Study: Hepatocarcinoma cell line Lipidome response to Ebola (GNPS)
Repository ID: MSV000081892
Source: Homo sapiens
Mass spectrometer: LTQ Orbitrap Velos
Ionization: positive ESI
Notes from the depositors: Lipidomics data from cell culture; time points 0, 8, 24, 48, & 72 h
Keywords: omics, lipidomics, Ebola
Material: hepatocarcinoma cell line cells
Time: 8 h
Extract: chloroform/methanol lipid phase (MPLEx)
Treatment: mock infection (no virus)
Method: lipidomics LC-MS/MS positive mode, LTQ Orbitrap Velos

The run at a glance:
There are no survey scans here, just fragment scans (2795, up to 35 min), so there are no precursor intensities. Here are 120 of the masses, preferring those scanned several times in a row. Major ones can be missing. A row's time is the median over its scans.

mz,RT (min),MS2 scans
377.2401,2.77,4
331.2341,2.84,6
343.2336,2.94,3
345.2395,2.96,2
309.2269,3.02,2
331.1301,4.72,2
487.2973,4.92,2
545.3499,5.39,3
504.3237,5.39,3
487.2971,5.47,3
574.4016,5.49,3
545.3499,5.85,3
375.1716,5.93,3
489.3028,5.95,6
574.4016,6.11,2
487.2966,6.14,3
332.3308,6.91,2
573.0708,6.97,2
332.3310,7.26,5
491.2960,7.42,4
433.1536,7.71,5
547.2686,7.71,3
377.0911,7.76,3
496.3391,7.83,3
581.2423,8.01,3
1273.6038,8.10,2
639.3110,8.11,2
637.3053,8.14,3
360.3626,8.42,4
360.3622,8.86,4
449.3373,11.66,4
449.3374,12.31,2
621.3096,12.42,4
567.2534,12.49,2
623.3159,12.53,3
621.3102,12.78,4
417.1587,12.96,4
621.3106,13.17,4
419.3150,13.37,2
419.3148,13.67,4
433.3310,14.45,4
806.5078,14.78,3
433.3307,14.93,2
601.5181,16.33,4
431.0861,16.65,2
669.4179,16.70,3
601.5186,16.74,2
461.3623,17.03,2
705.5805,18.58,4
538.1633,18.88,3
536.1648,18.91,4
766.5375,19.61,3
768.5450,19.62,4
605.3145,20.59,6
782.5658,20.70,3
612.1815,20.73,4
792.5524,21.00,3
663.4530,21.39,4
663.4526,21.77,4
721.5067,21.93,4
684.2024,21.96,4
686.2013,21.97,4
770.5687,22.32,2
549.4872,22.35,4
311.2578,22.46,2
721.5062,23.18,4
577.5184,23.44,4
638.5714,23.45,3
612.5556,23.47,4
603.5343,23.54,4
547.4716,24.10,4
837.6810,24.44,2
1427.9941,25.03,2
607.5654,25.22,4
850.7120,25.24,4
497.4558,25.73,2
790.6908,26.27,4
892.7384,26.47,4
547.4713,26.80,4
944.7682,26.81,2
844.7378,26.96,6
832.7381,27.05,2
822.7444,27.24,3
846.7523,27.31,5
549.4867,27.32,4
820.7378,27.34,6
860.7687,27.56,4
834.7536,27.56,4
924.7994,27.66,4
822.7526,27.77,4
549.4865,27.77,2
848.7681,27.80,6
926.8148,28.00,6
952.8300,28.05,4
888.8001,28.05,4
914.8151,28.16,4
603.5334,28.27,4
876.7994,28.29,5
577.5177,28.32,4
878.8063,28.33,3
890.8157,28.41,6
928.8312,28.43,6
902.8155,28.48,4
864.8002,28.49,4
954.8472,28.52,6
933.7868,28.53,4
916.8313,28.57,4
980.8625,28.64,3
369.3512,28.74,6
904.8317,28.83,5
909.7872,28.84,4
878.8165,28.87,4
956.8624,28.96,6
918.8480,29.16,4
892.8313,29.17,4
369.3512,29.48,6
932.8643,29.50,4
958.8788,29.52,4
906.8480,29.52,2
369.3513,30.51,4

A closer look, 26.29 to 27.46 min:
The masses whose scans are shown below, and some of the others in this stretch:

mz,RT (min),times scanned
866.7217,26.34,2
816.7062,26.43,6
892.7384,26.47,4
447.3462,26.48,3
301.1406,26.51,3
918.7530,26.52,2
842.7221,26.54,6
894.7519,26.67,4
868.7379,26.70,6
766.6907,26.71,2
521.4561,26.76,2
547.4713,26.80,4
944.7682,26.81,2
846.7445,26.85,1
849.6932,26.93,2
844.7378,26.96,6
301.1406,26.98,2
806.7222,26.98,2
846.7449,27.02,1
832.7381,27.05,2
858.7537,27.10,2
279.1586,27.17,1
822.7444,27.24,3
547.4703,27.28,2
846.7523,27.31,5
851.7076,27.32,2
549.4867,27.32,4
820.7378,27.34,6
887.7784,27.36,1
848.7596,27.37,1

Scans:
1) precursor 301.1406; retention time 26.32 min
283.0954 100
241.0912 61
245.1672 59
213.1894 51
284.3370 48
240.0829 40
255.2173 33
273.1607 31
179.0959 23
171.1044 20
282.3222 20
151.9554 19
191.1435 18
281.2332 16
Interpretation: Ion formula probably C16H22NaO4+. A better scan would help confirm this. Some main peaks are unassigned, so the spectrum may be mixed.

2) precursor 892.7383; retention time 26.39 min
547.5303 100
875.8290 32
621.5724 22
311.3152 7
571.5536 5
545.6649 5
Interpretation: Composition C57H98NO6+; not identified further. A better scan would help confirm this.

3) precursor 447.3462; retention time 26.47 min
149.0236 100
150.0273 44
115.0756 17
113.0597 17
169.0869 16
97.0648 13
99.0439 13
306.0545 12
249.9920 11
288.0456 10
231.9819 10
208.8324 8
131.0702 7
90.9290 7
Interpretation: Tentatively Didecyl phthalate, CCCCCCCCCCOC(=O)c1ccccc1C(=O)OCCCCCCCCCC or a related isomer (C28H46O4, [M+H]+). (p = 0.56).
Structure candidates for C28H46O4 [M+H]+, most likely first: 0.09 Didecyl phthalate, CCCCCCCCCCOC(=O)c1ccccc1C(=O)OCCCCCCCCCC; 0.06 bis(2-propylheptyl) benzene-1,2-dicarboxylate, CCCCCC(CCC)COC(=O)c1ccccc1C(=O)OCC(CCC)CCCCC; 0.85 not listed
Peak assignments: m/z 169.0869 C9H13O3+; m/z 149.0236 C8H5O3+; m/z 131.0702 C6H11O3+; m/z 115.0756 C6H11O2+; m/z 113.0597 C6H9O2+; m/z 99.0439 C5H7O2+; m/z 97.0648 C6H9O+

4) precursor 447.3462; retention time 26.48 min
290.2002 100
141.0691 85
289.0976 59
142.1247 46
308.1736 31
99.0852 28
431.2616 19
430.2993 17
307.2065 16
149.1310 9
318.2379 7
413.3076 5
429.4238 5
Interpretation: Ion formula probably C28H47O4+. A better scan would help confirm this. Some main peaks are unassigned, so the spectrum may be mixed.

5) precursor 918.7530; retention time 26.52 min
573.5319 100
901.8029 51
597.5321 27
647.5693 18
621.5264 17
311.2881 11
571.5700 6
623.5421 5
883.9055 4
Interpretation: Ion formula probably C59H100NO6+. (p = 0.76).
Peak assignments: m/z 623.5421 C42H71O3+; m/z 621.5264 C42H69O3+

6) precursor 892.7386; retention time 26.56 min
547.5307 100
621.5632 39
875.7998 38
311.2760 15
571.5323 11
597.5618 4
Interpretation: Composition C57H98NO6+; not identified further. A better scan would help confirm this.

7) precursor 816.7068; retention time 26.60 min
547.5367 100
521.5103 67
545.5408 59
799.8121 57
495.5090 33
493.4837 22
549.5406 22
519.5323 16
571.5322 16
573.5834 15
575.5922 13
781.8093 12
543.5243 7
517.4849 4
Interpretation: Ion formula probably C51H94NO6+.

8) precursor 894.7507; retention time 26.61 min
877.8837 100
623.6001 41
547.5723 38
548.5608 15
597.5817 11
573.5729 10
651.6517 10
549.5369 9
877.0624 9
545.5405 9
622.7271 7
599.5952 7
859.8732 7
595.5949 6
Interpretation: Ion formula probably C57H100NO6+. A better scan would help confirm this.

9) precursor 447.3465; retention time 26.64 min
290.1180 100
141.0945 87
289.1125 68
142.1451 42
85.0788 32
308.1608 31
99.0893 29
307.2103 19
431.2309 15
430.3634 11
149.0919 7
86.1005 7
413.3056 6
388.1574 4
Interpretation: Composition C28H47O4+; not identified further. A better scan would help confirm this. Some main peaks are unassigned, so the spectrum may be mixed.

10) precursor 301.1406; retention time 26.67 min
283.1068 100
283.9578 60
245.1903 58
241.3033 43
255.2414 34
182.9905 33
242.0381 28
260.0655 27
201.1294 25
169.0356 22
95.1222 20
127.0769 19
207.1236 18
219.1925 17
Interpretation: Composition C16H22NaO4+; not identified further. Another ion of the same compound would help confirm this.

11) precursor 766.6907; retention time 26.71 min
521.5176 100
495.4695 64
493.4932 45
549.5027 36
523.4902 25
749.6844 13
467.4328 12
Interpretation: Ion formula probably C47H92NO6+. A better scan would help confirm this.

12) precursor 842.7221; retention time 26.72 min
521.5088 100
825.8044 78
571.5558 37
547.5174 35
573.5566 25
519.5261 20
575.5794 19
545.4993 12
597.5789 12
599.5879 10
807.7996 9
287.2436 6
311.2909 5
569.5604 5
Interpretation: Ion formula probably C53H96NO6+.

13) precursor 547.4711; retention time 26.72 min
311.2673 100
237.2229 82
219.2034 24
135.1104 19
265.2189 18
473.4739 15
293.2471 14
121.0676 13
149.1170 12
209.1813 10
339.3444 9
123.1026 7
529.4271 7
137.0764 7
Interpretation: Ion formula probably C35H63O4+. A better scan would help confirm this.

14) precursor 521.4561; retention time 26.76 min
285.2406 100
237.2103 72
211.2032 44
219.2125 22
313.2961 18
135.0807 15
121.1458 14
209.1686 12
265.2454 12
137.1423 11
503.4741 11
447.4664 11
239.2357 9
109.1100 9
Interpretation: Ion formula probably C33H61O4+. A better scan would help confirm this.

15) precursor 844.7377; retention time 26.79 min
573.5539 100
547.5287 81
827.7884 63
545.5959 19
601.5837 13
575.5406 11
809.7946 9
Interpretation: Ion formula probably C53H98NO6+. A better scan would help confirm this. Some main peaks are unassigned, so the spectrum may be mixed.

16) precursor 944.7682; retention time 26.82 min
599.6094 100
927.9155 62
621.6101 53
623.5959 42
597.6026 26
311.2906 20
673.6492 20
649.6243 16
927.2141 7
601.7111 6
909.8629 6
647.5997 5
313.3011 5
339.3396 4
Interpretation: Ion formula probably C61H102NO6+.

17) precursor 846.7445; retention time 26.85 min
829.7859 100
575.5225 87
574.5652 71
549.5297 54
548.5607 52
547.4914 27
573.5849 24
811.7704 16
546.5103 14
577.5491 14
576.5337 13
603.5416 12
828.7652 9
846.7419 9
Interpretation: Ion formula probably C53H98NO6+. What was isolated is the M+2 isotope of that ion.

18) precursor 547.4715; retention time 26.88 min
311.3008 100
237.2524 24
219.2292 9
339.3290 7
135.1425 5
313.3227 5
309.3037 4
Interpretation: Ion formula probably C35H63O4+. A better scan would help confirm this. Some main peaks are unassigned, so the spectrum may be mixed.

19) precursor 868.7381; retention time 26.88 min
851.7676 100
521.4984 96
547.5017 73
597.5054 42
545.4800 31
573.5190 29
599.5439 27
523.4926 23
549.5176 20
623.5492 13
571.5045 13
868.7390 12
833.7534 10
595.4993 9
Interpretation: Ion formula probably C55H98NO6+.

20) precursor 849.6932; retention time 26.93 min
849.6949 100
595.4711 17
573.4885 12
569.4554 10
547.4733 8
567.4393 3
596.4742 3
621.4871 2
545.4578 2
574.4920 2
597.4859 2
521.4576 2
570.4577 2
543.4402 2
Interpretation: Ion formula probably C53H94NaO6+.
Peak assignments: m/z 849.6949 C53H94NaO6+ (precursor); m/z 621.4871 C39H66NaO4+; m/z 597.4859 C37H66NaO4+; m/z 573.4885 C37H65O4+; m/z 567.4393 C35H60NaO4+; m/z 547.4733 C35H63O4+; m/z 545.4578 C35H61O4+; m/z 521.4576 C33H61O4+

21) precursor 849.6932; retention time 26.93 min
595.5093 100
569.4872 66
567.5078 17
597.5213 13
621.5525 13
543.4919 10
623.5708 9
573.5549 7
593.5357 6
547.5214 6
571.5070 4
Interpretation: Ion formula probably C53H94NaO6+.
Peak assignments: m/z 597.5213 C38H70NaO3+; m/z 595.5093 C40H67O3+

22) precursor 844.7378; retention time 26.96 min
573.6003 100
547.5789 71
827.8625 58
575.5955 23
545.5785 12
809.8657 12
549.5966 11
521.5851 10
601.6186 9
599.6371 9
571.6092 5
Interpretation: Ion formula probably C53H98NO6+.

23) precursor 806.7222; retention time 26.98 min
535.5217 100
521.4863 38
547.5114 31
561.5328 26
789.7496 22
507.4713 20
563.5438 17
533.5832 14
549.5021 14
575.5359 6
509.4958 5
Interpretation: Ion formula probably C50H96NO6+.

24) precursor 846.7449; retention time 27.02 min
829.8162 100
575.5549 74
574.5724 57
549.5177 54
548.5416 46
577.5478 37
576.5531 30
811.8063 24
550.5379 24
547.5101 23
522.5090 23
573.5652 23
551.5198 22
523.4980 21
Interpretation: Ion formula probably C53H98NO6+. What was isolated is the M+2 isotope of that ion.

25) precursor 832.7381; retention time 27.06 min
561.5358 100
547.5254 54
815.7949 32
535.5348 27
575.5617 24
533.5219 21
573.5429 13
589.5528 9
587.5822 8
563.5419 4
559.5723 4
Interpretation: Ion formula probably C52H98NO6+.

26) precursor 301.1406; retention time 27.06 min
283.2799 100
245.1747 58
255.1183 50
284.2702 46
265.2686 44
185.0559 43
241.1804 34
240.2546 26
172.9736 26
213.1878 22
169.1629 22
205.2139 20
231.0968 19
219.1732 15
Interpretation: Composition C16H22NaO4+; not identified further. Another ion of the same compound would help confirm this. Some main peaks are unassigned, so the spectrum may be mixed.

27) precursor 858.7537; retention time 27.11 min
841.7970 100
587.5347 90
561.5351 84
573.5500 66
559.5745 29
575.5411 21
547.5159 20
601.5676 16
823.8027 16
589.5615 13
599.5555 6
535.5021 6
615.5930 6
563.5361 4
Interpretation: Ion formula probably C54H100NO6+.

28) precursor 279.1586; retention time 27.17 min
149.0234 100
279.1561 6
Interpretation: Ion C16H23O4+, likely [M+H]+ of C16H22O4; structure open. (p = 0.77). Likely class: Benzene and substituted derivatives.
Structure candidates for C16H22O4 [M+H]+, most likely first: 0.27 Diisobutyl phthalate, CC(C)COC(=O)c1ccccc1C(=O)OCC(C)C; 0.08 Dibutyl phthalate, CCCCOC(=O)c1ccccc1C(=O)OCCCC; 0.07 Octyl hydrogen phthalate, CCCCCCCCOC(=O)c1ccccc1C(=O)O; 0.58 not listed
Peak assignments: m/z 279.1561 C16H23O4+ (precursor); m/z 149.0234 C8H5O3+

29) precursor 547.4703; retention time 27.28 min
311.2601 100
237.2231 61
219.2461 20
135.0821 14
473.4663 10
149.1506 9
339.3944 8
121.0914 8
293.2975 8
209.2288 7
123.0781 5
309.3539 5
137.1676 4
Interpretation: Ion formula probably C35H63O4+. A better scan would help confirm this.

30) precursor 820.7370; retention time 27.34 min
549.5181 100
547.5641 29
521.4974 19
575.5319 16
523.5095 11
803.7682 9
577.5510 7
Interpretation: Composition C51H98NO6+; not identified further. A better scan would help confirm this. Some main peaks are unassigned, so the spectrum may be mixed.

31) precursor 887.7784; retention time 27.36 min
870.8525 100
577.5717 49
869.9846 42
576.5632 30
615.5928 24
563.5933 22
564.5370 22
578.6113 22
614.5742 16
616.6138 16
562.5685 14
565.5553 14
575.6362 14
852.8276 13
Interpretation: Ion formula probably C55H103N2O6+. Another ion of the same compound would help confirm this. (p = 0.86).
Peak assignments: m/z 615.5928 C38H79O5+; m/z 614.5742 C37H76NO5+; m/z 577.5717 C42H73+; m/z 576.5632 C42H72+•; m/z 565.5553 C37H73O3+; m/z 564.5370 C36H70NO3+

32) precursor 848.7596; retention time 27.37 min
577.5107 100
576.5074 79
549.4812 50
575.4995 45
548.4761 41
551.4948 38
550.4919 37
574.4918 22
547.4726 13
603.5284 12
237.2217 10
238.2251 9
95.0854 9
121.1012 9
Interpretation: Ion formula probably C53H100NO6+. What was isolated is the M+2 isotope of that ion.

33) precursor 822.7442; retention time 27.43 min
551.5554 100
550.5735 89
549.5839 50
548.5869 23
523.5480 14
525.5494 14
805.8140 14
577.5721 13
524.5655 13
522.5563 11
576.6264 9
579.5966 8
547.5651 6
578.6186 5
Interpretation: Ion formula probably C51H98NO6+. What was isolated is the M+2 isotope of that ion.

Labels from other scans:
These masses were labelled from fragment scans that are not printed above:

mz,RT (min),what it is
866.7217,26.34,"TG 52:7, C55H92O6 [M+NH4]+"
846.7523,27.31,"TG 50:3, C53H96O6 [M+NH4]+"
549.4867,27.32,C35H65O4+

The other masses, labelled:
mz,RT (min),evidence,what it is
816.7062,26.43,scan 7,tentatively C51H94NO6+
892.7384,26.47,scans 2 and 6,probably C57H98NO6+
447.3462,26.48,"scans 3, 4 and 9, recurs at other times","tentatively Didecyl phthalate or an isomer, C28H46O4 [M+H]+, usually a lab contaminant (perhaps background, or a peak's tail)"
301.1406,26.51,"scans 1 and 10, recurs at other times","tentatively C16H22NaO4+ (the spectrum may be mixed) (perhaps background, or a peak's tail)"
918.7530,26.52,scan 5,tentatively C59H100NO6+
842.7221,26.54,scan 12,tentatively C53H96NO6+
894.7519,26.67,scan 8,tentatively C57H100NO6+
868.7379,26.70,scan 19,tentatively C55H98NO6+
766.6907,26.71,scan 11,tentatively C47H92NO6+
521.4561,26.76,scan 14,tentatively C33H61O4+
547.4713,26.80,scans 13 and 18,tentatively C35H63O4+
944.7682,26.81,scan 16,tentatively C61H102NO6+
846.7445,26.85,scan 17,perhaps an isotope peak of C53H98NO6+
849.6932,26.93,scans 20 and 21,tentatively C53H94NaO6+
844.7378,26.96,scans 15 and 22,tentatively C53H98NO6+ (the spectrum may be mixed)
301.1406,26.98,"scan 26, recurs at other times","probably C16H22NaO4+ (the spectrum may be mixed) (perhaps background, or a peak's tail)"
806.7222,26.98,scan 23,tentatively C50H96NO6+
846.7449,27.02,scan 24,perhaps an isotope peak of C53H98NO6+
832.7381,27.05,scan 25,tentatively C52H98NO6+
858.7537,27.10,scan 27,tentatively C54H100NO6+
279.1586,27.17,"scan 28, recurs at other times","probably C16H22O4 [M+H]+ (perhaps background, or a peak's tail)"
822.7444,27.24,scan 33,perhaps an isotope peak of C51H98NO6+
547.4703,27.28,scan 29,tentatively C35H63O4+
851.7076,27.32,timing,probably [M+Na]+ of the molecule that gives 846.7523 (TG 50:3)
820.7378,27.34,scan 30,probably C51H98NO6+ (the spectrum may be mixed)
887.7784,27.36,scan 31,tentatively C55H103N2O6+
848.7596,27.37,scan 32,perhaps an isotope peak of C53H100NO6+

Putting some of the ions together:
- At 27.31 min, 2 masses probably come from one molecule, TG 50:3 (C53H96O6): 846.7523 [M+NH4]+ and 851.7076 [M+Na]+.